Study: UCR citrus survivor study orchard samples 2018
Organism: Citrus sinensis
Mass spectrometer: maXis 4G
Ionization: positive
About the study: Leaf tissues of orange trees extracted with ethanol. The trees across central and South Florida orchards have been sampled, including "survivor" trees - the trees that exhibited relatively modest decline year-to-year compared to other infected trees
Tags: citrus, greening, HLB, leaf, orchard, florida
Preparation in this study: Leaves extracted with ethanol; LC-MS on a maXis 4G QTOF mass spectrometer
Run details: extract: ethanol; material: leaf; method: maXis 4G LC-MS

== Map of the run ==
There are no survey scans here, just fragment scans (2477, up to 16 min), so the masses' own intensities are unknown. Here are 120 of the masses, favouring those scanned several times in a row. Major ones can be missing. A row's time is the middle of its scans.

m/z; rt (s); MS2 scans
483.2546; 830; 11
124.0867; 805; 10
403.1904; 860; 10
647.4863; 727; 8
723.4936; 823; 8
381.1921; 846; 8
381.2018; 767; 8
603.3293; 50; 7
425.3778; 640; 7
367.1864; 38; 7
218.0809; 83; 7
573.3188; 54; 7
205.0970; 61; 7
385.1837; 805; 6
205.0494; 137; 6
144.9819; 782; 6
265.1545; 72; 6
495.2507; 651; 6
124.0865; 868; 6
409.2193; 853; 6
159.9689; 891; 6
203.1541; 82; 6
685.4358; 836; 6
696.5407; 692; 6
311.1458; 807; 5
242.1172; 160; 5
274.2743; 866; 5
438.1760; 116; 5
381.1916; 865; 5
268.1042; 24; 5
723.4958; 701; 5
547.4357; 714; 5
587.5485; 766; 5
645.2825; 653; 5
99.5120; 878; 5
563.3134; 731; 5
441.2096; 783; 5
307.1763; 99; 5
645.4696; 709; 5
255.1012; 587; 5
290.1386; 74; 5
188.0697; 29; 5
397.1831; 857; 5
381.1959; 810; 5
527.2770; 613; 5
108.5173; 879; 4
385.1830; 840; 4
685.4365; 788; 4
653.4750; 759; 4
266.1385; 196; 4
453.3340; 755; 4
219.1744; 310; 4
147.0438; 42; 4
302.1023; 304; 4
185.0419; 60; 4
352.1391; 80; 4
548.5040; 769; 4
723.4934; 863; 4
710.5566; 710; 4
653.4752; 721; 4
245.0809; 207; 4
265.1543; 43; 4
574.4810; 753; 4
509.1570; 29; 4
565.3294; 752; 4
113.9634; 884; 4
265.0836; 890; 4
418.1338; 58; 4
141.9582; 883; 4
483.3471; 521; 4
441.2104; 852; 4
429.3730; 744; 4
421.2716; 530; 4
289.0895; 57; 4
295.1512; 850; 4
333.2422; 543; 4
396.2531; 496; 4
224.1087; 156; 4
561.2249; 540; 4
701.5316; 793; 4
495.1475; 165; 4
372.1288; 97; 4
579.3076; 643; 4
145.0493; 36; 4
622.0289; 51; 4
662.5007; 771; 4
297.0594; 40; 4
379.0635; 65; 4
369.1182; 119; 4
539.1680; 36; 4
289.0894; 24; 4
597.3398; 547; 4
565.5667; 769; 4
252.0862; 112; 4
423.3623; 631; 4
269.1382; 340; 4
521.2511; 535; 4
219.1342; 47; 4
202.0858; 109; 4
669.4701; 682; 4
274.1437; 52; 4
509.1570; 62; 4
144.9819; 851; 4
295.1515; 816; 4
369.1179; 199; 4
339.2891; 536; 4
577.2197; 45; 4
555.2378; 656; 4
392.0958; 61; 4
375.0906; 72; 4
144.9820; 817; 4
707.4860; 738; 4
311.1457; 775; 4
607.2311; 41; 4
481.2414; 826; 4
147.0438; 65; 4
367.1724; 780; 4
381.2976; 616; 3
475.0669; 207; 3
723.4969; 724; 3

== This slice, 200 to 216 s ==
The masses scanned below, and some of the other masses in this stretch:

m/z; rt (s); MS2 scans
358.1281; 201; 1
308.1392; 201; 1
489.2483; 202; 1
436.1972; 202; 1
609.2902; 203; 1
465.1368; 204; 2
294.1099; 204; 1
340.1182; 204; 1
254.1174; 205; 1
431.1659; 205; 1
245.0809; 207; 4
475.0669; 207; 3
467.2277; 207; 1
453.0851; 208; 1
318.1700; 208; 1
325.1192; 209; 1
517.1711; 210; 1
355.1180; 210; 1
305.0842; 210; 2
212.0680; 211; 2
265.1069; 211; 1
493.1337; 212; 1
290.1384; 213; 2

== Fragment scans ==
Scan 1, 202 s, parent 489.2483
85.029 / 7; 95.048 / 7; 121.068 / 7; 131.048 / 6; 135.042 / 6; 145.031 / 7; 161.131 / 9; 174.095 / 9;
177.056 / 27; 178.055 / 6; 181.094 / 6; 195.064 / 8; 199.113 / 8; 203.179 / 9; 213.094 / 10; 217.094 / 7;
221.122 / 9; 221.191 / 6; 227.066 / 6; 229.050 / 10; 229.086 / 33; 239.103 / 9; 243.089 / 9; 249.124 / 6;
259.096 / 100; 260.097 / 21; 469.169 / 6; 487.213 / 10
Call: Ion formula probably C27H37O8+. This scan alone may not settle the call. (p = 0.80).
Fragment ions: 259.096 C15H15O4+; 229.086 C14H13O3+; 229.050 C13H9O4+; 203.179 C15H23+; 195.064 C10H11O4+; 131.048 C9H7O+; 95.048 C6H7O+

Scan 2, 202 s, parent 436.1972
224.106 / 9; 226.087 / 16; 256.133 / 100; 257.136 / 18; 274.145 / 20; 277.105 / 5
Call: C22H30NO8+; most likely C22H29NO8 as [M+H]+. No structure assigned. (p = 0.98).
Fragment ions: 277.105 C15H17O5+; 256.133 C16H18NO2+; 226.087 C14H12NO2+; 224.106 C15H14NO+

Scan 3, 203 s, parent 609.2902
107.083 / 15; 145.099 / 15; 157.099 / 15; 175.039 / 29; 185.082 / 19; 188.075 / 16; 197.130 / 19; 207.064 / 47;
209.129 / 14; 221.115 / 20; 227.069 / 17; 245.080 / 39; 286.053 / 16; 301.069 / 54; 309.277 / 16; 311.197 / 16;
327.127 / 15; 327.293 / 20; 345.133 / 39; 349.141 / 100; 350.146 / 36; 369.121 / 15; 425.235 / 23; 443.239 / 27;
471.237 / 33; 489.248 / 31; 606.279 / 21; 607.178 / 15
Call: Ion formula probably C31H45O12+. This scan alone may not settle the call.

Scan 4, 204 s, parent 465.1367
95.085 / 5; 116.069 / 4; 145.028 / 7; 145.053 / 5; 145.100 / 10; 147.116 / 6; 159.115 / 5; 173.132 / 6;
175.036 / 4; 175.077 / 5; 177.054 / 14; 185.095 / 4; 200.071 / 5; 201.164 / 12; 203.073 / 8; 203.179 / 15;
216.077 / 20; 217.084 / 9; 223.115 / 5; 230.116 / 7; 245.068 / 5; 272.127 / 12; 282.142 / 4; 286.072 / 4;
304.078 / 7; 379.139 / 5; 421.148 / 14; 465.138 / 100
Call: Composition C20H26NaO11+; not identified further. This scan alone may not settle the call.

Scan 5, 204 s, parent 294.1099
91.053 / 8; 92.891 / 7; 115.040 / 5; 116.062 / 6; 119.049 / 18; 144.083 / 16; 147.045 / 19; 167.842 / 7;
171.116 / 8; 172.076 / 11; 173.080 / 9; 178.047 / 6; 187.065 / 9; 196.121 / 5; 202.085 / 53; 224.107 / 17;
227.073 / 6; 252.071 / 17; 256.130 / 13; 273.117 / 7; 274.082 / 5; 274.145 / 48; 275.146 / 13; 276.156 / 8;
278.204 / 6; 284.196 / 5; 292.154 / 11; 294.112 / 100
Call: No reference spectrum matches. No formula scored well.

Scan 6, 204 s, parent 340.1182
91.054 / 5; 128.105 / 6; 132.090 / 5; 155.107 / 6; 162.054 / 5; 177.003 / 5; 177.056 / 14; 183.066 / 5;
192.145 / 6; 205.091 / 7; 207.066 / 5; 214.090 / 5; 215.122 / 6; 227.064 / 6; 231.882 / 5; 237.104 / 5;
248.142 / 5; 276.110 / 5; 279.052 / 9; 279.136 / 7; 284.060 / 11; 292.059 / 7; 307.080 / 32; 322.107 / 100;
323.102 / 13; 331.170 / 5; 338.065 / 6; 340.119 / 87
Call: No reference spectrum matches. No formula scored well. Precursor loses H2O to 322.107. By mass alone: 155.107 C9H15O2+.

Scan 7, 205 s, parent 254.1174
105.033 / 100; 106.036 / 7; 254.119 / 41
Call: Ion formula probably C16H16NO2+. This scan alone may not settle the call. (p = 0.89).
Fragment ions: 254.119 precursor; 105.033 C7H5O+

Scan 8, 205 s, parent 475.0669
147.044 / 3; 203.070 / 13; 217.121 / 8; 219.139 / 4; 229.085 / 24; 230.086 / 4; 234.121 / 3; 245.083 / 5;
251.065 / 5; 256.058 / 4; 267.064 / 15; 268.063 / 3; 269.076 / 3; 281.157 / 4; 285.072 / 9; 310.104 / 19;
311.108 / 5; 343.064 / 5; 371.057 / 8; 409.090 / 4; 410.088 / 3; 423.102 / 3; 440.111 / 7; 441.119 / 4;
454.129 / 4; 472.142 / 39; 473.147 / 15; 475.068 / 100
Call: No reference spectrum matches. No formula scored well.

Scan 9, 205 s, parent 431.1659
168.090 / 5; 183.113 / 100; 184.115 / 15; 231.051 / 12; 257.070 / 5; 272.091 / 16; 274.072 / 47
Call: Ion formula probably C21H28NaO8+. Another ion of the same compound would help confirm this.

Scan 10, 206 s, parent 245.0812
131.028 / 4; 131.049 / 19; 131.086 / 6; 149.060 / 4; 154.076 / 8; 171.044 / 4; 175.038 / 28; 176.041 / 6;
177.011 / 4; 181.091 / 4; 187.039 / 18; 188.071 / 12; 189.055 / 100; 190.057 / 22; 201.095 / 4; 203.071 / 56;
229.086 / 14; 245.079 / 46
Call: C14H13O4+; most likely C14H12O4 as [M+H]+. No structure assigned. (p = 0.77).
Fragment ions: 245.079 precursor; 189.055 C11H9O3+ loss of C3H4O; 187.039 C11H7O3+ loss of C3H6O; 171.044 C11H7O2+ loss of C3H6O2; 149.060 C9H9O2+ loss of C5H4O2; 131.049 C9H7O+
Chance of each structure: 7-methoxy-8-[(E)-3-oxobut-1-enyl]chromen-2-one, COc1ccc2ccc(=O)oc2c1C=CC(C)=O as [M+H]+, p=0.21; Suberenone, COc1cc2oc(=O)ccc2cc1C=CC(C)=O as [M+H]+, p=0.07; Khellactone, CC1(C)Oc2ccc3ccc(=O)oc3c2C(O)C1O as [M+H-H2O]+, p=0.04; other, p=0.68

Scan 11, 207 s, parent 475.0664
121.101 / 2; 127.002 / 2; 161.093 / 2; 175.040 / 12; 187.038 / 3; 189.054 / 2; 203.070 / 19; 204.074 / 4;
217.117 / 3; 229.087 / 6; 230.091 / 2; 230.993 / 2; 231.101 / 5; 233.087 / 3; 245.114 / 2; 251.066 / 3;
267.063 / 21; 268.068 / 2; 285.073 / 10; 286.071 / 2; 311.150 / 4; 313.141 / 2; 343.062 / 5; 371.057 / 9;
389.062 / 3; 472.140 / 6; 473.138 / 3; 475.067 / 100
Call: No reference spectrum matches. No formula scored well. By mass alone: 127.002 C5H3O4+, 121.101 C9H13+.

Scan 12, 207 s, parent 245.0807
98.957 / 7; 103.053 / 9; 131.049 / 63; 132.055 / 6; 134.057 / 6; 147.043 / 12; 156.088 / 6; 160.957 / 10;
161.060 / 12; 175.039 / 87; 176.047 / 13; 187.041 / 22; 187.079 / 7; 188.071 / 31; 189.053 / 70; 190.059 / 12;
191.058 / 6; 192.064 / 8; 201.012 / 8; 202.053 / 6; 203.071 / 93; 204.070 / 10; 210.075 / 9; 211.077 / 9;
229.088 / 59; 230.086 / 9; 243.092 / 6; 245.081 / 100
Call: Composition C14H13O4+; not identified further. (p = 0.99).
Fragment ions: 245.081 precursor; 203.071 C12H11O3+ loss of C2H2O; 176.047 C10H8O3+•; 175.039 C10H7O3+ loss of C4H6O; 161.060 C10H9O2+ loss of C4H4O2; 147.043 C9H7O2+ loss of C5H6O2; 131.049 C9H7O+; 103.053 C8H7+
Chance of each structure: Khellactone, CC1(C)Oc2ccc3ccc(=O)oc3c2C(O)C1O as [M+H-H2O]+, p=0.26; 7-methoxy-8-[(E)-3-oxobut-1-enyl]chromen-2-one, COc1ccc2ccc(=O)oc2c1C=CC(C)=O as [M+H]+, p=0.17; (2-oxo-8-prop-2-enylchromen-7-yl) acetate, C=CCc1c(OC(C)=O)ccc2ccc(=O)oc12 as [M+H]+, p=0.08; other, p=0.49

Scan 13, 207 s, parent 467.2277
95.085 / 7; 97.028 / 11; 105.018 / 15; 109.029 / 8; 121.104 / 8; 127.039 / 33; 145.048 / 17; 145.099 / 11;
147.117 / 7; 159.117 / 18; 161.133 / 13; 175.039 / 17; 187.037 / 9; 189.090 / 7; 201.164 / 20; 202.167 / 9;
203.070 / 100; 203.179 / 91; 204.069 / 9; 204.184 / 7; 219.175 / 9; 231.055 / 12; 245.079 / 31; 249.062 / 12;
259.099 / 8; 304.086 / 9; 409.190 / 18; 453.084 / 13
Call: Ion formula probably C24H35O9+. (p = 0.79).
Fragment ions: 203.179 C15H23+; 203.070 C12H11O3+; 201.164 C15H21+; 189.090 C12H13O2+; 175.039 C10H7O3+; 161.133 C12H17+; 159.117 C12H15+; 147.117 C11H15+; 127.039 C6H7O3+; 109.029 C6H5O2+; 105.018 C3H5O4+; 97.028 C5H5O2+; 95.085 C7H11+

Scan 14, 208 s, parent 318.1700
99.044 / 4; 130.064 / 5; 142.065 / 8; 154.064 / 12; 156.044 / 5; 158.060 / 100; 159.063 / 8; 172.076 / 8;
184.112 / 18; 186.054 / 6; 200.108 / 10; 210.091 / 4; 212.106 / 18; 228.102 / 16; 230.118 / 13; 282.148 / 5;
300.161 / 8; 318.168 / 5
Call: Composition C18H24NO4+; not identified further. (p = 1.00).
Fragment ions: 318.168 precursor; 282.148 C18H20NO2+ loss of 2 H2O; 230.118 C14H16NO2+ loss of C4H8O2; 228.102 C14H14NO2+ loss of C4H10O2; 212.106 C14H14NO+; 186.054 C11H8NO2+; 184.112 C13H14N+; 172.076 C11H10NO+; 158.060 C10H8NO+; 156.044 C10H6NO+; 154.064 C11H8N+; 142.065 C10H8N+; 130.064 C9H8N+; 99.044 C5H7O2+

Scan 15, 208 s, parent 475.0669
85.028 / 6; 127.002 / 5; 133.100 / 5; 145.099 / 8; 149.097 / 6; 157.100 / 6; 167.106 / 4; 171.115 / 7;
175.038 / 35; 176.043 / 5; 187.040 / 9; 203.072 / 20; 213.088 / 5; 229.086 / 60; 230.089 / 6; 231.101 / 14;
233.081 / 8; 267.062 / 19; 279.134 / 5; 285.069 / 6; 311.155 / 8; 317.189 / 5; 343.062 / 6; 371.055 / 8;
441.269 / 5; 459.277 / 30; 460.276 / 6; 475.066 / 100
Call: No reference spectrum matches. No formula scored well. By mass alone: 157.100 C12H13+, 133.100 C10H13+, 127.002 C5H3O4+, 85.028 C4H5O2+.

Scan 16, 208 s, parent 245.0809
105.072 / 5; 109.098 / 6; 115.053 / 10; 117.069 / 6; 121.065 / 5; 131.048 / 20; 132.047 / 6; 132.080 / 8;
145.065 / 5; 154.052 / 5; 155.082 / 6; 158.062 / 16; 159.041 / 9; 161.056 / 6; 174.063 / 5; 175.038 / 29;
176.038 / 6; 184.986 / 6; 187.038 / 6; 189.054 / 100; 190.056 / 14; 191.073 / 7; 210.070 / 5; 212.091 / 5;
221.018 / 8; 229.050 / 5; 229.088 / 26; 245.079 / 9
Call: Composition C14H13O4+; not identified further. (p = 0.94).
Fragment ions: 245.079 precursor; 189.054 C11H9O3+ loss of C3H4O; 187.038 C11H7O3+ loss of C3H6O; 175.038 C10H7O3+ loss of C4H6O; 145.065 C10H9O+; 121.065 C8H9O+; 117.069 C9H9+

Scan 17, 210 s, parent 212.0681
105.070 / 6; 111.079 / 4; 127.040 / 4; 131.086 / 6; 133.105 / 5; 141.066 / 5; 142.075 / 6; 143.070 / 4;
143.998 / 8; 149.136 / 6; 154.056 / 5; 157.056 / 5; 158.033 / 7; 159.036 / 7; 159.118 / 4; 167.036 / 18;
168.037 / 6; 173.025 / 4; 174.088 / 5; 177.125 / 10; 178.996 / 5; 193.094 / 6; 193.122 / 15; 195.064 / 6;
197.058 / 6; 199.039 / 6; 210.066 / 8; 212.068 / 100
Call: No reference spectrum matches. No formula scored well. By mass alone: 143.070 C7H11O3+, 105.070 C8H9+.

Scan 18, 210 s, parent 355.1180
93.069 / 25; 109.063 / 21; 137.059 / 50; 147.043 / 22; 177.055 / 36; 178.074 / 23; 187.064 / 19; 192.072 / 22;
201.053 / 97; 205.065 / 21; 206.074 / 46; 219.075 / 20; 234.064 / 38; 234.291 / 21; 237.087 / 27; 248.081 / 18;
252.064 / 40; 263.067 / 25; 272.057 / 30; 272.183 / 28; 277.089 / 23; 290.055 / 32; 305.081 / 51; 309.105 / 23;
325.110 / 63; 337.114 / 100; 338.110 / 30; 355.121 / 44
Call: Composition C20H19O6+; not identified further. This scan alone may not settle the call.

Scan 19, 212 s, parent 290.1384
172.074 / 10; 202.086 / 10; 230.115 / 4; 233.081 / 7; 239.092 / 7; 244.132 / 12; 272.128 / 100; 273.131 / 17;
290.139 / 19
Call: C16H20NO4+; most likely C16H19NO4 as [M+H]+. No structure assigned. (p = 0.97).
Fragment ions: 290.139 precursor; 272.128 C16H18NO3+ loss of H2O; 244.132 C15H18NO2+ loss of CH2O2; 233.081 C13H13O4+ loss of C3H7N; 202.086 C12H12NO2+ loss of C4H8O2; 172.074 C11H10NO+
Chance of each structure for C16H19NO4 [M+H]+: COc1c(CC(=O)C(C)(C)O)c(=O)n(C)c2ccccc12 (in silico), p=0.16; other, p=0.84

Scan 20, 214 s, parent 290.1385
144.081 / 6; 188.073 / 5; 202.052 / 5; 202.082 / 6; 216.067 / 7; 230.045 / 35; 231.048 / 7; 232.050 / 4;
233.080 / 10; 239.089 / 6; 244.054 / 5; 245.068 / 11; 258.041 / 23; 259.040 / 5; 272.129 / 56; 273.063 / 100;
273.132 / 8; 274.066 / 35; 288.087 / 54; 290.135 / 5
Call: Composition C16H20NO4+; not identified further. This scan alone may not settle the call. Some main peaks are unassigned, so the spectrum may be mixed.

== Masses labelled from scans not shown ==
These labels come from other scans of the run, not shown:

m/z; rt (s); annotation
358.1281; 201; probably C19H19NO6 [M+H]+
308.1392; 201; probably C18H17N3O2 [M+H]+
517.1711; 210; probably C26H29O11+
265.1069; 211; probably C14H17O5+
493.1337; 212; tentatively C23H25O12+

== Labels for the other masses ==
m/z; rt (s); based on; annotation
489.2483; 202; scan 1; tentatively C27H37O8+
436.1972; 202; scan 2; probably C22H29NO8 [M+H]+
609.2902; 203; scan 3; tentatively C31H45O12+
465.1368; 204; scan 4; probably C20H26NaO11+
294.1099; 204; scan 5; not assigned
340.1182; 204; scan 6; not assigned
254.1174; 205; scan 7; tentatively C16H16NO2+
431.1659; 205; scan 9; tentatively C21H28NaO8+
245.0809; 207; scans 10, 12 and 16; probably C14H12O4 [M+H]+
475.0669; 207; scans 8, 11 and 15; not assigned
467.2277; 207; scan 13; tentatively C24H35O9+
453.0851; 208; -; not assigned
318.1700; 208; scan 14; C18H24NO4+
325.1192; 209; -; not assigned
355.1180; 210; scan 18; probably C20H19O6+
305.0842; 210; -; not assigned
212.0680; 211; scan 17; not assigned
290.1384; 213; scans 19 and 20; probably C16H19NO4 [M+H]+